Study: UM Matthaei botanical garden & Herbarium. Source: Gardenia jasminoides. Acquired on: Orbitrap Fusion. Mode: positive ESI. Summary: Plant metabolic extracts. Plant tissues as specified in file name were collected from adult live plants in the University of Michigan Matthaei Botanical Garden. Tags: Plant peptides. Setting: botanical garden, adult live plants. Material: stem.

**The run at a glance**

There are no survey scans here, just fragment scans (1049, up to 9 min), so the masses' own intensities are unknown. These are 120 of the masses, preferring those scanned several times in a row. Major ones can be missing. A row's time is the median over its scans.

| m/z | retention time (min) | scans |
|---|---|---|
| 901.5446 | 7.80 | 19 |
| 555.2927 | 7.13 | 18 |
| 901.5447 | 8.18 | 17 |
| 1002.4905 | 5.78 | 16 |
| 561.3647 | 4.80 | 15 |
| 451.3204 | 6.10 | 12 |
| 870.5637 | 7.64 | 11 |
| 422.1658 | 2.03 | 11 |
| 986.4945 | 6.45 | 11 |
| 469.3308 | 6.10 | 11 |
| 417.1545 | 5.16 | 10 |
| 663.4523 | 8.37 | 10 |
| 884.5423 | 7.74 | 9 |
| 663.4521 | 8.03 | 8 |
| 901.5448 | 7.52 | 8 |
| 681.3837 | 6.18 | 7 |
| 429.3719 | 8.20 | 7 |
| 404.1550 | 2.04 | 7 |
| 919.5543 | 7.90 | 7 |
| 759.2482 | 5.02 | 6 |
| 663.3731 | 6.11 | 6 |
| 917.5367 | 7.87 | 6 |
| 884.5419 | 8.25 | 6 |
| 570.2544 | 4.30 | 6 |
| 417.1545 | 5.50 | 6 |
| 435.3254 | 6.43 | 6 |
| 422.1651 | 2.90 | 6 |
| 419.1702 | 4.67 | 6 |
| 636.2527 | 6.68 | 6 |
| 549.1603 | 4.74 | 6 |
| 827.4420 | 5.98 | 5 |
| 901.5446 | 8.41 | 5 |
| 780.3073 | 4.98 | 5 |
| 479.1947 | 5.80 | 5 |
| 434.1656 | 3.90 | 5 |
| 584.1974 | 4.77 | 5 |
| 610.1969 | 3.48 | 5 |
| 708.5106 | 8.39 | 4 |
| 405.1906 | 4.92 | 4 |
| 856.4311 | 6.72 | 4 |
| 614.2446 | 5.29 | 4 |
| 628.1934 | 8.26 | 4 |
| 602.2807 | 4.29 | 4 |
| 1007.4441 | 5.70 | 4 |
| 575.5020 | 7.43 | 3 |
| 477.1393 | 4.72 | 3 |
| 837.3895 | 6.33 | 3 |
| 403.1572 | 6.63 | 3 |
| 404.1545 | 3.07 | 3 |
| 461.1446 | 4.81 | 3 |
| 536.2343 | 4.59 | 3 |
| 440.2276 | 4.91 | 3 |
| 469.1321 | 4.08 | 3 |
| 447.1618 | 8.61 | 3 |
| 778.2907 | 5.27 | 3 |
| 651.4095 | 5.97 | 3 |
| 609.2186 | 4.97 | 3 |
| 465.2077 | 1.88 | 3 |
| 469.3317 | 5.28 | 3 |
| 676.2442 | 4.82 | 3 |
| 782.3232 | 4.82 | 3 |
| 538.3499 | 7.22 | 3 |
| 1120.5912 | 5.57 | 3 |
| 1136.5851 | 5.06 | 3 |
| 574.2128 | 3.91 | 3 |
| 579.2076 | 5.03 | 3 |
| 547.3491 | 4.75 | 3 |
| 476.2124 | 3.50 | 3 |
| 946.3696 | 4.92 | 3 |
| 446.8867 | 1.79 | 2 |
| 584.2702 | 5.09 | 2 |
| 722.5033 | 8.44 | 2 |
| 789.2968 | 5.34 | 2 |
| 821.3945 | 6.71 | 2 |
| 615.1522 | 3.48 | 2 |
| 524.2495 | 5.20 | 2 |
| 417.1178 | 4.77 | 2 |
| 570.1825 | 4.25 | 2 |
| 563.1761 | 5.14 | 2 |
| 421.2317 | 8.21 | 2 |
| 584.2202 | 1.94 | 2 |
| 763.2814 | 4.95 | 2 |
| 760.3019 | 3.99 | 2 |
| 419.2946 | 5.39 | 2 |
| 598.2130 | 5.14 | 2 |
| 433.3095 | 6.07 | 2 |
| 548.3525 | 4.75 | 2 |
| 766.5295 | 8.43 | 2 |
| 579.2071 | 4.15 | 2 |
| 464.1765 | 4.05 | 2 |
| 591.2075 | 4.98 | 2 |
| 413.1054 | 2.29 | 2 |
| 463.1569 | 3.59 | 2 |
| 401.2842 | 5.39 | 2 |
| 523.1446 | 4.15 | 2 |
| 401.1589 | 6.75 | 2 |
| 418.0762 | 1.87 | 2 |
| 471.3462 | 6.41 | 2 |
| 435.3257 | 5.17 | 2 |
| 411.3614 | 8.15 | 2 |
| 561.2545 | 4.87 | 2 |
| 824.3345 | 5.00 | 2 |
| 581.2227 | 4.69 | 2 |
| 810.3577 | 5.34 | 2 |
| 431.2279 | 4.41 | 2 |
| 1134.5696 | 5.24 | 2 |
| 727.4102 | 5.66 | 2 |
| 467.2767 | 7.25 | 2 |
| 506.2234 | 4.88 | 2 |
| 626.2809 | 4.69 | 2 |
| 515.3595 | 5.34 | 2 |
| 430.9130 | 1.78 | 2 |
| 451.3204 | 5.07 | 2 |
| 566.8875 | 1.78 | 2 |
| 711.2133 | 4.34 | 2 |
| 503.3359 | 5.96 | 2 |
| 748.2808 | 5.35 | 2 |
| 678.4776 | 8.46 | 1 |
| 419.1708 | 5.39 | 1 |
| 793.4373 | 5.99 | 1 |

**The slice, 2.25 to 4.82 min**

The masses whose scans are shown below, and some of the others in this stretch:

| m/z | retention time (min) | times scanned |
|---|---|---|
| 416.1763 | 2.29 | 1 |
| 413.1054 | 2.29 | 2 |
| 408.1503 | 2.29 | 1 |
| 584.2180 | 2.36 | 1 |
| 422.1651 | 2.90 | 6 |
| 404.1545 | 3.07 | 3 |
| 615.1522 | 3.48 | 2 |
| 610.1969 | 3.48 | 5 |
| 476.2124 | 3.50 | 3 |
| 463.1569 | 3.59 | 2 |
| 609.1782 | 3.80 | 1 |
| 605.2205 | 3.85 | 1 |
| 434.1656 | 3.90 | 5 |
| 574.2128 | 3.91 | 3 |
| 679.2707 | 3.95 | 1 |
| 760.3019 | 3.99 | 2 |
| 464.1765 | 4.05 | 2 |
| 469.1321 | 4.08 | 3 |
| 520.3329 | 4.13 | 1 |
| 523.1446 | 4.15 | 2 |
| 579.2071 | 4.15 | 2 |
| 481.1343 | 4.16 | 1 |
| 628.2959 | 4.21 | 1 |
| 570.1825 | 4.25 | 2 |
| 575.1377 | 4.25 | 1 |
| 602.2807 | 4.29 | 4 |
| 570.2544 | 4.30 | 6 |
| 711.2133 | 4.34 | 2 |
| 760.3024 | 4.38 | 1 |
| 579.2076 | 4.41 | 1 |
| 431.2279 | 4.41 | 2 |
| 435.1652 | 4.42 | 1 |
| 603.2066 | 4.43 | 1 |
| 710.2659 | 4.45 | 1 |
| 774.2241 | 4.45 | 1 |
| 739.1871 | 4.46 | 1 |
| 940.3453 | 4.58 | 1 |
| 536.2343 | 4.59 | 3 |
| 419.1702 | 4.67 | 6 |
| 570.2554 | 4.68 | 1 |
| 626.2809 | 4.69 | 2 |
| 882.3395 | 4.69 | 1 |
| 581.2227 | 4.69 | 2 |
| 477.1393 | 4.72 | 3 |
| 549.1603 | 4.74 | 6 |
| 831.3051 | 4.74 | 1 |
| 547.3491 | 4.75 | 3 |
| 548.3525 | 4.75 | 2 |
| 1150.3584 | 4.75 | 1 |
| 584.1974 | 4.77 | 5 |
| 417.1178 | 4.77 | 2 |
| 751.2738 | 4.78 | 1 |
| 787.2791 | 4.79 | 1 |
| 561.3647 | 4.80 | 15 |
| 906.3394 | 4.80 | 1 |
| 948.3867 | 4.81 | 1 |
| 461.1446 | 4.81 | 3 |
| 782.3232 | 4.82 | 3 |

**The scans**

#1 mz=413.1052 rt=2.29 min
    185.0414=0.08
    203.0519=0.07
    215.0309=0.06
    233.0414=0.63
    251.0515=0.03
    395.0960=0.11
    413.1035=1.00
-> Likely formula C16H22O11 ([M+Na]+, ion C16H22NaO11+). Confidence 0.99. Class: Prenol lipids.
Possible structures for C16H22O11 [M+Na]+ (probability):
- Monotropein, O=C(O)C1=COC(OC2OC(CO)C(O)C(O)C2O)C2C1C=CC2(O)CO (17%)
- Theveside, O=C(O)C1=COC(OC2OC(CO)C(O)C(O)C2O)C2C(CO)=CCC12O (8%)
- O=CC1=COC(OC2OC(CO)C(O)C(O)C2O)C2C(C(=O)O)CCC12O (in silico) (3%)
- none of these (72%)
Annotated peaks:
- m/z 185.0414 C6H10NaO5+
- m/z 203.0519 C6H12NaO6+
- m/z 215.0309 C10H8NaO4+ loss of C6H14O7
- m/z 233.0414 C10H10NaO5+ loss of C6H12O6
- m/z 251.0515 C10H12NaO6+ loss of C6H10O5
- m/z 395.0960 C16H20NaO10+ loss of H2O
- m/z 413.1035 C16H22NaO11+ (precursor)

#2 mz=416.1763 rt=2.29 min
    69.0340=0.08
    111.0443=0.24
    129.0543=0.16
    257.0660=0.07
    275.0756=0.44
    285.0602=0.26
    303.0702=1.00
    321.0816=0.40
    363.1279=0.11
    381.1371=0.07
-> Fragments with one fitting formula: 111.0443 C6H7O2+, 69.0340 C4H5O+.

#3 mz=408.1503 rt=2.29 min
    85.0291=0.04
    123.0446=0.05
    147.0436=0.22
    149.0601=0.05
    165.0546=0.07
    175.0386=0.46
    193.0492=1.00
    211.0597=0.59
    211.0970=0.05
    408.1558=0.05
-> Appears at about the same time as scan 1, and together they fit one molecule, C16H22O11, as [M+Na]+ there and [M+NH4]+ here. The ion is then C16H26NO11+.
Annotated peaks:
- m/z 147.0436 C9H7O2+
- m/z 165.0546 C9H9O3+
- m/z 175.0386 C10H7O3+
- m/z 193.0492 C10H9O4+
- m/z 211.0597 C10H11O5+ loss of C6H15NO6

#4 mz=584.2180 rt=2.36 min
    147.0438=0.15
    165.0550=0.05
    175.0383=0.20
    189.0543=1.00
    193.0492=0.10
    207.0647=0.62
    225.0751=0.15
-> Likely formula C23H34O16 ([M+NH4]+, ion C23H38NO16+). Confidence 0.95. Class: Prenol lipids.
Annotated peaks:
- m/z 147.0438 C9H7O2+
- m/z 165.0550 C9H9O3+
- m/z 175.0383 C10H7O3+
- m/z 189.0543 C11H9O3+
- m/z 193.0492 C10H9O4+
- m/z 207.0647 C11H11O4+
- m/z 225.0751 C11H13O5+

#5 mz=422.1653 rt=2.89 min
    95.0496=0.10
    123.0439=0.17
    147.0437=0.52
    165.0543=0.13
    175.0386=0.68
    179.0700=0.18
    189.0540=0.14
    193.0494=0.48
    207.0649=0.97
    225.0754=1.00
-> [M+NH4]+ of gardenoside (C17H24O11); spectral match. COC(=O)C1=COC(OC2OC(CO)C(O)C(O)C2O)C2C1C=CC2(O)CO Ambiguous: Feretoside (COC(=O)C1=COC(OC2OC(CO)C(O)C(O)C2O)C2C(CO)=CC(O)C12) fits too. Compound class: Lipids and lipid-like molecules / Prenol lipids.
Annotated peaks:
- m/z 95.0496 C6H7O+
- m/z 123.0439 C7H7O2+
- m/z 147.0437 C9H7O2+
- m/z 165.0543 C9H9O3+
- m/z 175.0386 C10H7O3+
- m/z 179.0700 C10H11O3+
- m/z 189.0540 C11H9O3+
- m/z 193.0494 C10H9O4+
- m/z 207.0649 C11H11O4+
- m/z 225.0754 C11H13O5+ loss of C6H15NO6

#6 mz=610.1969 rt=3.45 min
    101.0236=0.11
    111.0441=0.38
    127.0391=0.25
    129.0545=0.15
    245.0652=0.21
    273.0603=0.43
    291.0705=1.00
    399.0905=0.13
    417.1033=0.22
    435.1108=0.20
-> Likely formula C24H32O17 ([M+NH4]+, ion C24H36NO17+). Confidence 0.73.
Annotated peaks:
- m/z 101.0236 C4H5O3+
- m/z 111.0441 C6H7O2+
- m/z 127.0391 C6H7O3+
- m/z 129.0545 C6H9O3+
- m/z 245.0652 C10H13O7+
- m/z 273.0603 C11H13O8+
- m/z 291.0705 C11H15O9+
- m/z 399.0905 C17H19O11+
- m/z 417.1033 C17H21O12+ loss of C7H15NO5
- m/z 435.1108 C17H23O13+ loss of C7H13NO4

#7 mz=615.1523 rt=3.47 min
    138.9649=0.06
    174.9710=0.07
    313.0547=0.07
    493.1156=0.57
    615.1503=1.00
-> Appears at about the same time as scan 6, and the two masses fit one molecule, C24H32O17, as [M+NH4]+ there and [M+Na]+ here. That would make the ion C24H32NaO17+.
Annotated peaks:
- m/z 313.0547 C13H13O9+
- m/z 615.1503 C24H32NaO17+ (precursor)

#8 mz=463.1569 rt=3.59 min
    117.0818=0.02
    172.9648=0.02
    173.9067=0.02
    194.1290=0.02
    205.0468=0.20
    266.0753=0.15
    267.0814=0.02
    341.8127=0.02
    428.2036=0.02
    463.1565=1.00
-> Tentatively COc1cc(C(O)C(CO)Oc2c(OC)cc(C(O)C(O)CO)cc2OC)ccc1O (C21H28O10, [M+Na]+). Confidence 0.58.
Possible structures for C21H28O10 [M+Na]+ (probability):
- COc1cc(C(O)C(CO)Oc2c(OC)cc(C(O)C(O)CO)cc2OC)ccc1O (58%)
- none of these (42%)
Annotated peaks:
- m/z 205.0468 C9H10NaO4+
- m/z 266.0753 C11H15NaO6+•
- m/z 463.1565 C21H28NaO10+ (precursor)

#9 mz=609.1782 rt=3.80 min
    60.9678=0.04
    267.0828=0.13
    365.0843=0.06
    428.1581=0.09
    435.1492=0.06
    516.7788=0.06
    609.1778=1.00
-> Ion formula probably C26H34NaO15+. Confidence 0.62.
Possible structures for C26H34O15 [M+Na]+ (probability):
- COc1cc(C(=O)OCC2OC(OC(CO)C(O)c3cc(OC)c(O)c(OC)c3)C(O)C(O)C2O)cc(OC)c1O (21%)
- none of these (79%)
Annotated peaks:
- m/z 267.0828 C11H16NaO6+
- m/z 435.1492 C18H27O12+ loss of C8H7NaO3
- m/z 609.1778 C26H34NaO15+ (precursor)

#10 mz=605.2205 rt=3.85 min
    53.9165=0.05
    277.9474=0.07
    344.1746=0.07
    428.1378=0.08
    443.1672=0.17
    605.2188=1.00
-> Ion formula probably C28H38NaO13+. Confidence 0.84.
Annotated peaks:
- m/z 344.1746 C22H25NaO2+•
- m/z 443.1672 C22H28NaO8+ loss of C6H10O5
- m/z 605.2188 C28H38NaO13+ (precursor)

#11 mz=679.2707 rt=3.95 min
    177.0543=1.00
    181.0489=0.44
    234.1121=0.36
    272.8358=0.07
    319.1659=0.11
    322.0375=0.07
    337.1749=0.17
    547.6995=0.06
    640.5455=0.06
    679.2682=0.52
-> Ranked ion formulas (unconfirmed): C32H43N2O14+, score 0.17.

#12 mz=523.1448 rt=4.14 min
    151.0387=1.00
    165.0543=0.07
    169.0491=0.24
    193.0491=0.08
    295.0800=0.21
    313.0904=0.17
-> Likely formula C24H26O13 ([M+H]+, ion C24H27O13+). Confidence 0.89. Class: Tannins.
Annotated peaks:
- m/z 151.0387 C8H7O3+
- m/z 165.0543 C9H9O3+
- m/z 169.0491 C8H9O4+
- m/z 193.0491 C10H9O4+
- m/z 295.0800 C14H15O7+
- m/z 313.0904 C14H17O8+

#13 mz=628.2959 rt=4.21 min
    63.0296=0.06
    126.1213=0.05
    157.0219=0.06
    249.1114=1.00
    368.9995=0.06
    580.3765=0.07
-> Ion formula probably C30H46NO13+. This scan alone may not settle the call. Confidence 0.79.
Annotated peaks:
- m/z 249.1114 C14H17O4+

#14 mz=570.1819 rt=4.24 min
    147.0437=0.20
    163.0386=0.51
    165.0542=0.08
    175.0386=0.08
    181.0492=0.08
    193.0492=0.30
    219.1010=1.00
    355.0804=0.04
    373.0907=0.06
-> Likely formula C25H28O14 ([M+NH4]+, ion C25H32NO14+). Confidence 1.00.
Possible structures for C25H28O14 [M+NH4]+ (probability):
- O=C(C=Cc1ccc(O)c(O)c1)OCC1=CC(O)C2C(C(=O)O)=COC(OC3OC(CO)C(O)C(O)C3O)C12 (in silico) (11%)
- none of these (89%)
Annotated peaks:
- m/z 147.0437 C9H7O2+
- m/z 163.0386 C9H7O3+
- m/z 165.0542 C9H9O3+
- m/z 175.0386 C10H7O3+
- m/z 181.0492 C9H9O4+
- m/z 193.0492 C10H9O4+
- m/z 219.1010 C13H15O3+
- m/z 373.0907 C19H17O8+ loss of C6H15NO6

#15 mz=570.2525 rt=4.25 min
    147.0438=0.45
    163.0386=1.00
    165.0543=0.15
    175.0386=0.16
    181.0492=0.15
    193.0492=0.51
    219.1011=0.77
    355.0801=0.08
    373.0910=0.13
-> Likely formula C27H36O12 ([M+NH4]+, ion C27H40NO12+). Confidence 0.87.
Annotated peaks:
- m/z 147.0438 C9H7O2+
- m/z 163.0386 C9H7O3+
- m/z 165.0543 C9H9O3+
- m/z 175.0386 C10H7O3+
- m/z 181.0492 C9H9O4+
- m/z 193.0492 C10H9O4+
- m/z 219.1011 C13H15O3+

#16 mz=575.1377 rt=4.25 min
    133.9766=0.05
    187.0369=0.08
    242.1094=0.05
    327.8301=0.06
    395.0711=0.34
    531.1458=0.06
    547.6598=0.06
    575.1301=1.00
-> Appears at about the same time as scan 14, and together they fit one molecule, C25H28O14, as [M+NH4]+ there and [M+Na]+ here. Going by this scan only: Mass differences fit CO2 to 531.1458. Ranked ion formulas (unconfirmed): C20H32O17P+, score 0.10.

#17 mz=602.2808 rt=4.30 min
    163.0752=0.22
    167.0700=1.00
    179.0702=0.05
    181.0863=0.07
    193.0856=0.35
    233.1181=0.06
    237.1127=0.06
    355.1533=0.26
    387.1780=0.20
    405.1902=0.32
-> Tentatively COc1cc(CC(CO)C(COC2OC(CO)C(O)C(O)C2O)Cc2cc(OC)c(O)c(OC)c2)cc(OC)c1O or a related isomer (C28H40O13, [M+NH4]+). Confidence 0.51. Class: Lignan glycosides.
Possible structures for C28H40O13 [M+NH4]+ (probability):
- COc1cc(CC(CO)C(COC2OC(CO)C(O)C(O)C2O)Cc2cc(OC)c(O)c(OC)c2)cc(OC)c1O (23%)
- COCC(Cc1cc(OC)c(O)c(OC)c1)C(COC1OC(CO)C(O)C(O)C1O)Cc1cc(O)c(O)c(OC)c1 (4%)
- COc1cc(CC(CO)C(CO)Cc2cc(OC)c(OC3OC(CO)C(O)C(O)C3O)c(OC)c2)cc(OC)c1O (3%)
- none of these (70%)
Annotated peaks:
- m/z 163.0752 C10H11O2+
- m/z 167.0700 C9H11O3+
- m/z 179.0702 C10H11O3+
- m/z 181.0863 C10H13O3+
- m/z 193.0856 C11H13O3+
- m/z 237.1127 C13H17O4+
- m/z 405.1902 C22H29O7+ loss of C6H15NO6

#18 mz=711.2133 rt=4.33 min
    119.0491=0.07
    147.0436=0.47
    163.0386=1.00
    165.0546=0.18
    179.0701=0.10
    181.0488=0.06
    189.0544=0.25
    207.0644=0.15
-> Ion formula C32H39O18+; adduct and structure open. Confidence 0.98.
Annotated peaks:
- m/z 119.0491 C8H7O+
- m/z 147.0436 C9H7O2+
- m/z 163.0386 C9H7O3+
- m/z 165.0546 C9H9O3+
- m/z 179.0701 C10H11O3+
- m/z 181.0488 C9H9O4+
- m/z 189.0544 C11H9O3+
- m/z 207.0644 C11H11O4+

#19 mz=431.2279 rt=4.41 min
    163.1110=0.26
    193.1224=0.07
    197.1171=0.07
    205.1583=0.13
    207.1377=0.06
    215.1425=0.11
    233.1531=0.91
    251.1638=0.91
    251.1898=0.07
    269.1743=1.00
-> Likely formula C21H34O9 ([M+H]+, ion C21H35O9+). Confidence 0.93. Class: Prenol lipids.
Possible structures for C21H34O9 [M+H]+ (probability):
- CC1=C2CC(=O)C(C)C2CC(O)(C(C)(C)O)C(OC2OC(CO)C(O)C(O)C2O)C1 (8%)
- CC1=C2CC(O)(C(C)(C)O)C(OC3OC(CO)C(O)C(O)C3O)CCC2C(C)C1=O (4%)
- none of these (88%)
Annotated peaks:
- m/z 163.1110 C11H15O+
- m/z 193.1224 C12H17O2+
- m/z 197.1171 C11H17O3+
- m/z 205.1583 C14H21O+
- m/z 207.1377 C13H19O2+
- m/z 215.1425 C15H19O+
- m/z 233.1531 C15H21O2+ loss of C6H14O7
- m/z 251.1638 C15H23O3+ loss of C6H12O6
- m/z 269.1743 C15H25O4+ loss of C6H10O5

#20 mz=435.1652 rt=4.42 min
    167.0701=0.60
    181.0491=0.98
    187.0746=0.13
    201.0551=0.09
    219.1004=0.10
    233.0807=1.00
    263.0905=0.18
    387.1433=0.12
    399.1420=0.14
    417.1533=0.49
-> Likely formula C22H26O9 ([M+H]+, ion C22H27O9+). Confidence 0.97. Class: Furanoid lignans.
Possible structures for C22H26O9 [M+H]+ (probability):
- Ciwujiatone, COc1cc(C(=O)C2COC(c3cc(OC)c(O)c(OC)c3)C2CO)cc(OC)c1O (59%)
- none of these (41%)
Annotated peaks:
- m/z 167.0701 C9H11O3+
- m/z 181.0491 C9H9O4+
- m/z 187.0746 C12H11O2+
- m/z 201.0551 C12H9O3+
- m/z 219.1004 C13H15O3+
- m/z 233.0807 C13H13O4+
- m/z 263.0905 C14H15O5+ loss of C8H12O4
- m/z 387.1433 C21H23O7+ loss of CH4O2
- m/z 399.1420 C22H23O7+ loss of 2 H2O
- m/z 417.1533 C22H25O8+ loss of H2O

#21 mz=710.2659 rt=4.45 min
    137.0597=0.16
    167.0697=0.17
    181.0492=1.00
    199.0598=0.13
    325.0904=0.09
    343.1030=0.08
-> Likely formula C33H40O16 ([M+NH4]+, ion C33H44NO16+). Confidence 0.98. Class: Tannins.
Annotated peaks:
- m/z 137.0597 C8H9O2+
- m/z 167.0697 C9H11O3+
- m/z 181.0492 C9H9O4+
- m/z 199.0598 C9H11O5+
- m/z 325.0904 C15H17O8+
- m/z 343.1030 C15H19O9+

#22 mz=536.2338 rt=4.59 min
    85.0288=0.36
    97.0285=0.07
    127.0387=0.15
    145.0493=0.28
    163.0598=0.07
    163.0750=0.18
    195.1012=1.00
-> Tentatively C=CCc1cc(OC)c(OC2OC(COC3OC(CO)C(O)C(O)C3O)C(O)C(O)C2O)c(OC)c1 or a related isomer (C23H34O13, [M+NH4]+). Confidence 0.52.
Possible structures for C23H34O13 [M+NH4]+ (probability):
- C=CCc1cc(OC)c(OC2OC(COC3OC(CO)C(O)C(O)C3O)C(O)C(O)C2O)c(OC)c1 (23%)
- none of these (77%)
Annotated peaks:
- m/z 85.0288 C4H5O2+
- m/z 97.0285 C5H5O2+
- m/z 127.0387 C6H7O3+
- m/z 145.0493 C6H9O4+
- m/z 163.0598 C6H11O5+
- m/z 163.0750 C10H11O2+
- m/z 195.1012 C11H15O3+

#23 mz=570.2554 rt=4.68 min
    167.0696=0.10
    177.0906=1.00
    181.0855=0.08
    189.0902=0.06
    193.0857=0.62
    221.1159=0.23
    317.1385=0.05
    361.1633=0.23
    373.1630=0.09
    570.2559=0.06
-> Tentatively COc1cc(C2Oc3c(OC)cc(CCCO)cc3C2COC2OC(CO)C(O)C(O)C2O)cc(OC)c1O or a related isomer (C27H36O12, [M+NH4]+). Confidence 0.52. Class: 2-arylbenzofuran flavonoids.
Possible structures for C27H36O12 [M+NH4]+ (probability):
- COc1cc(C2Oc3c(OC)cc(CCCO)cc3C2COC2OC(CO)C(O)C(O)C2O)cc(OC)c1O (25%)
- none of these (75%)
Annotated peaks:
- m/z 167.0696 C9H11O3+
- m/z 177.0906 C11H13O2+
- m/z 181.0855 C10H13O3+
- m/z 189.0902 C12H13O2+
- m/z 193.0857 C11H13O3+
- m/z 221.1159 C13H17O3+
- m/z 317.1385 C18H21O5+
- m/z 361.1633 C20H25O6+
- m/z 373.1630 C21H25O6+ loss of C6H15NO6
- m/z 570.2559 C27H40NO12+ (precursor)

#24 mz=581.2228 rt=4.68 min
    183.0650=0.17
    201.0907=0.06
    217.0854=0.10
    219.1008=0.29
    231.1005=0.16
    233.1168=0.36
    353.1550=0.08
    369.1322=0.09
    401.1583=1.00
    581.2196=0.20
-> Ion formula C28H37O13+; adduct and structure open. Confidence 0.99.
Annotated peaks:
- m/z 183.0650 C9H11O4+
- m/z 201.0907 C13H13O2+
- m/z 217.0854 C13H13O3+
- m/z 219.1008 C13H15O3+
- m/z 231.1005 C14H15O3+
- m/z 233.1168 C14H17O3+
- m/z 369.1322 C21H21O6+
- m/z 401.1583 C22H25O7+ loss of C6H12O6
- m/z 581.2196 C28H37O13+ (precursor)

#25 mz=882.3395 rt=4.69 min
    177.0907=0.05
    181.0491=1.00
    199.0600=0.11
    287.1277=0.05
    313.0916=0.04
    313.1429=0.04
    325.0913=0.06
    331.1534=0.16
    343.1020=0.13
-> Ion formula probably C41H56NO20+. Confidence 0.79.
Annotated peaks:
- m/z 177.0907 C11H13O2+
- m/z 181.0491 C9H9O4+
- m/z 199.0600 C9H11O5+
- m/z 287.1277 C17H19O4+
- m/z 313.0916 C14H17O8+
- m/z 313.1429 C19H21O4+
- m/z 325.0913 C15H17O8+
- m/z 331.1534 C19H23O5+
- m/z 343.1020 C15H19O9+

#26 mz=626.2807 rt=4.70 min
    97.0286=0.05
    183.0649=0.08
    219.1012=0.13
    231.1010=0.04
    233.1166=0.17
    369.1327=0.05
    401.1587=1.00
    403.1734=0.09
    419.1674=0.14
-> Ion formula probably C30H44NO13+. This scan alone may not settle the call. Confidence 0.79.
Annotated peaks:
- m/z 97.0286 C5H5O2+
- m/z 183.0649 C9H11O4+
- m/z 219.1012 C13H15O3+
- m/z 231.1010 C14H15O3+
- m/z 233.1166 C14H17O3+
- m/z 401.1587 C22H25O7+
- m/z 403.1734 C22H27O7+
- m/z 419.1674 C22H27O8+

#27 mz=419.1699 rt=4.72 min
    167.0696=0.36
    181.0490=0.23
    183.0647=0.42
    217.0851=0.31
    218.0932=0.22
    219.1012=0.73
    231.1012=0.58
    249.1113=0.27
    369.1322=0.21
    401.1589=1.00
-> Ion formula C22H27O8+; adduct and structure open. Confidence 1.00.
Annotated peaks:
- m/z 167.0696 C9H11O3+
- m/z 181.0490 C9H9O4+
- m/z 183.0647 C9H11O4+
- m/z 217.0851 C13H13O3+
- m/z 218.0932 C13H14O3+•
- m/z 219.1012 C13H15O3+
- m/z 231.1012 C14H15O3+ loss of C8H12O5
- m/z 249.1113 C14H17O4+ loss of C8H10O4
- m/z 369.1322 C21H21O6+
- m/z 401.1589 C22H25O7+ loss of H2O

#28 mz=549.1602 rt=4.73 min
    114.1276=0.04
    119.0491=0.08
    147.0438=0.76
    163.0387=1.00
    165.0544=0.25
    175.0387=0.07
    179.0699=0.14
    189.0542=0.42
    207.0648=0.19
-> Ion formula C26H29O13+; adduct and structure open. Confidence 1.00. Class: Prenol lipids.
Annotated peaks:
- m/z 119.0491 C8H7O+
- m/z 147.0438 C9H7O2+
- m/z 163.0387 C9H7O3+
- m/z 165.0544 C9H9O3+
- m/z 175.0387 C10H7O3+
- m/z 179.0699 C10H11O3+
- m/z 189.0542 C11H9O3+
- m/z 207.0648 C11H11O4+

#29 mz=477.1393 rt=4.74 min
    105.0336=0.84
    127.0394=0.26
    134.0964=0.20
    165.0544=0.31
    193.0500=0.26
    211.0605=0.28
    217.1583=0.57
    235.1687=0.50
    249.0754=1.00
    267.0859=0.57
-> Likely formula C23H24O11 ([M+H]+, ion C23H25O11+). Confidence 0.83. Class: Prenol lipids.
Annotated peaks:
- m/z 105.0336 C7H5O+
- m/z 127.0394 C6H7O3+
- m/z 165.0544 C9H9O3+
- m/z 193.0500 C10H9O4+
- m/z 211.0605 C10H11O5+
- m/z 217.1583 C15H21O+
- m/z 249.0754 C13H13O5+
- m/z 267.0859 C13H15O6+

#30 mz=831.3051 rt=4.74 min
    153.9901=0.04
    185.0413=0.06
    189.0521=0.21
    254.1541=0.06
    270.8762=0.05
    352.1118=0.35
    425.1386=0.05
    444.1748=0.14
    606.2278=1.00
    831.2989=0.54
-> Likely formula C39H52O18 ([M+Na]+, ion C39H52NaO18+). Confidence 0.86. Class: Lignan glycosides. This scan alone may not settle the call.
Annotated peaks:
- m/z 185.0413 C6H10NaO5+
- m/z 189.0521 C9H10NaO3+
- m/z 352.1118 C15H21NaO8+•
- m/z 425.1386 C27H21O5+
- m/z 831.2989 C39H52NaO18+ (precursor)

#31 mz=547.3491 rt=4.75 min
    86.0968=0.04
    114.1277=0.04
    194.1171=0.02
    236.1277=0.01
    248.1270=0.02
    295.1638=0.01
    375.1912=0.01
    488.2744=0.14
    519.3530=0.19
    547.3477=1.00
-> Mass differences fit CO to 519.3530, C3H9N to 488.2744. Fragments with one fitting formula: 114.1277 C7H16N+, 86.0968 C5H12N+. Commonly read as 86.0968 (leucine or isoleucine immonium), though other structures fit. Ranked ion formulas (unconfirmed): C29H47N4O6+, score 0.20; C27H52N2O7P+, score 0.13.

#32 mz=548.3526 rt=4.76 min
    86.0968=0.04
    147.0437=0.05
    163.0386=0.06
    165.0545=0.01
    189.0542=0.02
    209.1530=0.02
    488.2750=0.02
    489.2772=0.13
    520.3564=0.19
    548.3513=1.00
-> Mass differences fit CO to 520.3564, C3H9N to 489.2772. Fragments with one fitting formula: 86.0968 C5H12N+. Commonly read as 86.0968 (leucine or isoleucine immonium), though other structures fit.

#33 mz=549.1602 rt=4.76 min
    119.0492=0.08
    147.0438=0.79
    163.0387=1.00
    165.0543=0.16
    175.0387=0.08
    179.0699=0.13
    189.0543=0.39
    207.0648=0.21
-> Ion formula C26H29O13+; adduct and structure open. Confidence 1.00. Class: Prenol lipids.
Annotated peaks:
- m/z 119.0492 C8H7O+
- m/z 147.0438 C9H7O2+
- m/z 163.0387 C9H7O3+
- m/z 165.0543 C9H9O3+
- m/z 175.0387 C10H7O3+
- m/z 179.0699 C10H11O3+
- m/z 189.0543 C11H9O3+
- m/z 207.0648 C11H11O4+

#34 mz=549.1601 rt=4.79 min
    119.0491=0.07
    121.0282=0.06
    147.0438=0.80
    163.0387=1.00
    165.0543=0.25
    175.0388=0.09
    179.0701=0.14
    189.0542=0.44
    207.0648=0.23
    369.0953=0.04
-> Ion formula C26H29O13+; adduct and structure open. Confidence 1.00. Class: Prenol lipids.
Annotated peaks:
- m/z 119.0491 C8H7O+
- m/z 121.0282 C7H5O2+
- m/z 147.0438 C9H7O2+
- m/z 163.0387 C9H7O3+
- m/z 165.0543 C9H9O3+
- m/z 175.0388 C10H7O3+
- m/z 179.0701 C10H11O3+
- m/z 189.0542 C11H9O3+
- m/z 207.0648 C11H11O4+
- m/z 369.0953 C20H17O7+ loss of C6H12O6

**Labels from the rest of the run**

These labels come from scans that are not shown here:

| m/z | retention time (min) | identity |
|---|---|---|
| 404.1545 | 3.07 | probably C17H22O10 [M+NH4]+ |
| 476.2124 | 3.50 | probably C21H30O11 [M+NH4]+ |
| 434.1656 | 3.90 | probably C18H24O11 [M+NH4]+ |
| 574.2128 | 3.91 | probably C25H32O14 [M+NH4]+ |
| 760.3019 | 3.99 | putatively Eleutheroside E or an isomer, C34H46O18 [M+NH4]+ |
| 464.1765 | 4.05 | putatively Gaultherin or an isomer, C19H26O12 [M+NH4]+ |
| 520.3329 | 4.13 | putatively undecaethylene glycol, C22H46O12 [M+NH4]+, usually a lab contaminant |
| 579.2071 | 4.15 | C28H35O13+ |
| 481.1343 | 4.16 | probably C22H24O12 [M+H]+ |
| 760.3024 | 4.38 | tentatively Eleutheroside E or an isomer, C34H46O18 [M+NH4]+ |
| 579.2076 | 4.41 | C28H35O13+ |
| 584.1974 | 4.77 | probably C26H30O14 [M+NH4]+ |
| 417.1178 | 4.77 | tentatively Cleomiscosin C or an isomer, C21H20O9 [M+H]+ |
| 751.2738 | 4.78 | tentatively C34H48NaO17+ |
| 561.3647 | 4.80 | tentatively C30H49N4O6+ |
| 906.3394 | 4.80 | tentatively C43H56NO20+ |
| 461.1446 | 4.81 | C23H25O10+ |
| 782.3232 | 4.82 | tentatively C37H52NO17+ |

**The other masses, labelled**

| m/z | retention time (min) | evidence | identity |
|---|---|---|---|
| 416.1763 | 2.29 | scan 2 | unassigned |
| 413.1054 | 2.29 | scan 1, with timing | probably [M+Na]+ of the molecule that gives 408.1503 (C16H22O11) |
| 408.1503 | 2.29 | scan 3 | probably C16H22O11 [M+NH4]+ |
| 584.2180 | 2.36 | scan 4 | probably C23H34O16 [M+NH4]+ |
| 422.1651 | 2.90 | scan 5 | putatively gardenoside or an isomer, C17H24O11 [M+NH4]+ |
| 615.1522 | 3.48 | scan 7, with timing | probably [M+Na]+ of the molecule that gives 610.1969 (C24H32O17) |
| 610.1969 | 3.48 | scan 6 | probably C24H32O17 [M+NH4]+ |
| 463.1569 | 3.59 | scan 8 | tentatively COc1cc(C(O)C(CO)Oc2c(OC)cc(C(O)C(O)CO)cc2OC)ccc1O, C21H28O10 [M+Na]+ |
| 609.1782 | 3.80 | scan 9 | tentatively C26H34NaO15+ |
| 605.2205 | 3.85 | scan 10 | tentatively C28H38NaO13+ |
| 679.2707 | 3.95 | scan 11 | unassigned |
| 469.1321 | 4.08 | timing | probably [M+Na]+ of the molecule that gives 464.1765 (putatively Gaultherin or an isomer) |
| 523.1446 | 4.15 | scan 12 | probably C24H26O13 [M+H]+ |
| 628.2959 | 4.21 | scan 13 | tentatively C30H46NO13+ |
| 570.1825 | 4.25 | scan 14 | probably C25H28O14 [M+NH4]+ |
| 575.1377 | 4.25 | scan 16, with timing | probably [M+Na]+ of the molecule that gives 570.1825 (C25H28O14) |
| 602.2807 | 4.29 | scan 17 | tentatively COc1cc(CC(CO)C(COC2OC(CO)C(O)C(O)C2O)Cc2cc(OC)c(O)c(OC)c2)cc(OC)c1O or an isomer, C28H40O13 [M+NH4]+ |
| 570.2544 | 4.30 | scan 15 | probably C27H36O12 [M+NH4]+ |
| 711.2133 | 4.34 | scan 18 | C32H39O18+ |
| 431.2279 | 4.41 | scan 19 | probably C21H34O9 [M+H]+ |
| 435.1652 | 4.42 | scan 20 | probably C22H26O9 [M+H]+ |
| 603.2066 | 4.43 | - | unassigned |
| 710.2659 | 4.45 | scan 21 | probably C33H40O16 [M+NH4]+ |
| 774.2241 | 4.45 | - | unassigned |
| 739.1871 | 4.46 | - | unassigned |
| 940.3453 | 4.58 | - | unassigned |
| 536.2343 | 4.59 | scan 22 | tentatively C=CCc1cc(OC)c(OC2OC(COC3OC(CO)C(O)C(O)C3O)C(O)C(O)C2O)c(OC)c1 or an isomer, C23H34O13 [M+NH4]+ |
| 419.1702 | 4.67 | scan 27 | C22H27O8+ |
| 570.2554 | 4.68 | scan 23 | tentatively COc1cc(C2Oc3c(OC)cc(CCCO)cc3C2COC2OC(CO)C(O)C(O)C2O)cc(OC)c1O or an isomer, C27H36O12 [M+NH4]+ |
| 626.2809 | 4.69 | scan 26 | tentatively C30H44NO13+ |
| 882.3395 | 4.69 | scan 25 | tentatively C41H56NO20+ |
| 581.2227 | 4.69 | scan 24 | C28H37O13+ |
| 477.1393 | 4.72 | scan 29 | probably C23H24O11 [M+H]+ |
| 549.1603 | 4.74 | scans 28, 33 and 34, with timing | probably [M+H-H2O]+ of the molecule that gives 584.1974 (C26H30O14) |
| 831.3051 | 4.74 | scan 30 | probably C39H52O18 [M+Na]+ |
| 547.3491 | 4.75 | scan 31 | unassigned |
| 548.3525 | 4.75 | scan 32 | unassigned |
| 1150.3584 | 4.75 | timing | probably [2M+NH4]+ of the molecule that gives 584.1974 (C26H30O14) |
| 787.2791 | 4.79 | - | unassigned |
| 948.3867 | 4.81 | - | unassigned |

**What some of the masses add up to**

- At 2.29 min, 2 masses probably come from one molecule, C16H22O11: 408.1503 [M+NH4]+ and 413.1054 [M+Na]+.
- At 3.48 min, 2 masses probably come from one molecule, C24H32O17: 610.1969 [M+NH4]+ and 615.1522 [M+Na]+.
- At 4.05 min, 2 masses probably come from one molecule, putatively Gaultherin or an isomer (C19H26O12): 464.1765 [M+NH4]+ and 469.1321 [M+Na]+.
- At 4.25 min, 2 masses probably come from one molecule, C25H28O14: 570.1825 [M+NH4]+ and 575.1377 [M+Na]+.
- At 4.77 min, 3 masses probably come from one molecule, C26H30O14: 584.1974 [M+NH4]+, 549.1603 [M+H-H2O]+ and 1150.3584 [2M+NH4]+.